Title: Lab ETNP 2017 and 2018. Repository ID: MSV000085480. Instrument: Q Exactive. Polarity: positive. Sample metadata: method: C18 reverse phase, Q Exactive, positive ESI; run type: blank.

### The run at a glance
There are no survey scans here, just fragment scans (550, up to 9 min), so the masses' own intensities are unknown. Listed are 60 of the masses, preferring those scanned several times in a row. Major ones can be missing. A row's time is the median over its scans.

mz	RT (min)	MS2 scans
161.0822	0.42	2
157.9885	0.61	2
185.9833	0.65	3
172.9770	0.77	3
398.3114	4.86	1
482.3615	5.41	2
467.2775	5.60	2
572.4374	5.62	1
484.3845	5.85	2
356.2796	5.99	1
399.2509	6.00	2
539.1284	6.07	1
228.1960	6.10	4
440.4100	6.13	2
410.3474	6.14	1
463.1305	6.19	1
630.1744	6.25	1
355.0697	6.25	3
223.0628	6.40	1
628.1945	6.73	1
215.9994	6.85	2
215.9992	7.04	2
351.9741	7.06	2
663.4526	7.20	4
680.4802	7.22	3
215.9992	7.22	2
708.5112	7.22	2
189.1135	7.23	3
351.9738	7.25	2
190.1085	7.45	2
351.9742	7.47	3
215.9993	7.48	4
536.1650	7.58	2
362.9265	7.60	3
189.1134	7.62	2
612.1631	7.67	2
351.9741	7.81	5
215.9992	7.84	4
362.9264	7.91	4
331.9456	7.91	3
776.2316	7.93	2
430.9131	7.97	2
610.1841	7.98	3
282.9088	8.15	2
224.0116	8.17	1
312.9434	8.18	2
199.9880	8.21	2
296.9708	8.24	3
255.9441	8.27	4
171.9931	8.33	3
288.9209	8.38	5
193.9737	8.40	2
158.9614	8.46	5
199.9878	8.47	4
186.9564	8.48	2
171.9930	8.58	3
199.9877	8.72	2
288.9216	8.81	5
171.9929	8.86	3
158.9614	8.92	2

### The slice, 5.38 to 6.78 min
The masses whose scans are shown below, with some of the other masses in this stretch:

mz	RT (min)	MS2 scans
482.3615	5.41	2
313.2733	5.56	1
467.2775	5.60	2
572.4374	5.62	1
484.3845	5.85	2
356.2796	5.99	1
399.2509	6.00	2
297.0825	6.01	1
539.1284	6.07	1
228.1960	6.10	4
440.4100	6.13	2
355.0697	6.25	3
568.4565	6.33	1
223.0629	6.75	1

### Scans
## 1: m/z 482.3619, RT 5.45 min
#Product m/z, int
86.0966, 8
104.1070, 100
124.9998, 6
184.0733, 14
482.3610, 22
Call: Probably LPC O-16:0, C24H52NO6P, as [M+H]+. (p = 0.84).
Peak assignments:
  482.3610 C24H53NO6P+ (precursor)
  184.0733 C5H15NO4P+
  124.9998 C2H6O4P+
  104.1070 C5H14NO+
  86.0966 C5H12N+

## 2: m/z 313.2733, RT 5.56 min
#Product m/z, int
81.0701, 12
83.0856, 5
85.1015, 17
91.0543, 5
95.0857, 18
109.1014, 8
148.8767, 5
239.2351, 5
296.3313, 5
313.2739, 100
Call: Ion formula C19H37O3+; adduct and structure open. (p = 0.99).
Peak assignments:
  313.2739 C19H37O3+ (precursor)
  109.1014 C8H13+
  95.0857 C7H11+
  91.0543 C7H7+
  85.1015 C6H13+
  83.0856 C6H11+
  81.0701 C6H9+

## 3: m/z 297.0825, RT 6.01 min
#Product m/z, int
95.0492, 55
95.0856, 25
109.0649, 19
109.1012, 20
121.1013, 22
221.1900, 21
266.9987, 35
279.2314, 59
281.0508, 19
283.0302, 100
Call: Unknown.

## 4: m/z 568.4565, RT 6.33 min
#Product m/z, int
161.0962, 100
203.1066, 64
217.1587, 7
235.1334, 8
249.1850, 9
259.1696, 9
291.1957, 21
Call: Best ion formula, uncertain: C33H62NO6+. (p = 0.51).
Peak assignments:
  291.1957 C18H27O3+
  259.1696 C17H23O2+
  249.1850 C16H25O2+
  235.1334 C14H19O3+
  217.1587 C15H21O+
  203.1066 C13H15O2+
  161.0962 C11H13O+

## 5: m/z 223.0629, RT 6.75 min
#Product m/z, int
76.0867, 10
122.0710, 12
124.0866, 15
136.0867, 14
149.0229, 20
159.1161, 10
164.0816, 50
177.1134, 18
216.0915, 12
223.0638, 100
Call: Unassigned.

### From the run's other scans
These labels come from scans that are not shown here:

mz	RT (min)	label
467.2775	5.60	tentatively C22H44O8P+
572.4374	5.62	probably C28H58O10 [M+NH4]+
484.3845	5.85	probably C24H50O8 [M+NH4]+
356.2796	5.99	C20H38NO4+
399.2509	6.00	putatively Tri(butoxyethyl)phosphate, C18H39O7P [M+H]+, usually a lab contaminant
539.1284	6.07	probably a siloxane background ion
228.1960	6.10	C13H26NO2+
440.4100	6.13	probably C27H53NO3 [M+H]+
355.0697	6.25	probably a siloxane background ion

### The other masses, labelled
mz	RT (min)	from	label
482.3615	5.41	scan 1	likely LPC O-16:0, C24H52NO6P [M+H]+
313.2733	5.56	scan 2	C19H37O3+
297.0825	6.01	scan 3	unknown
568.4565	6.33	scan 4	tentatively C33H62NO6+
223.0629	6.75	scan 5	unknown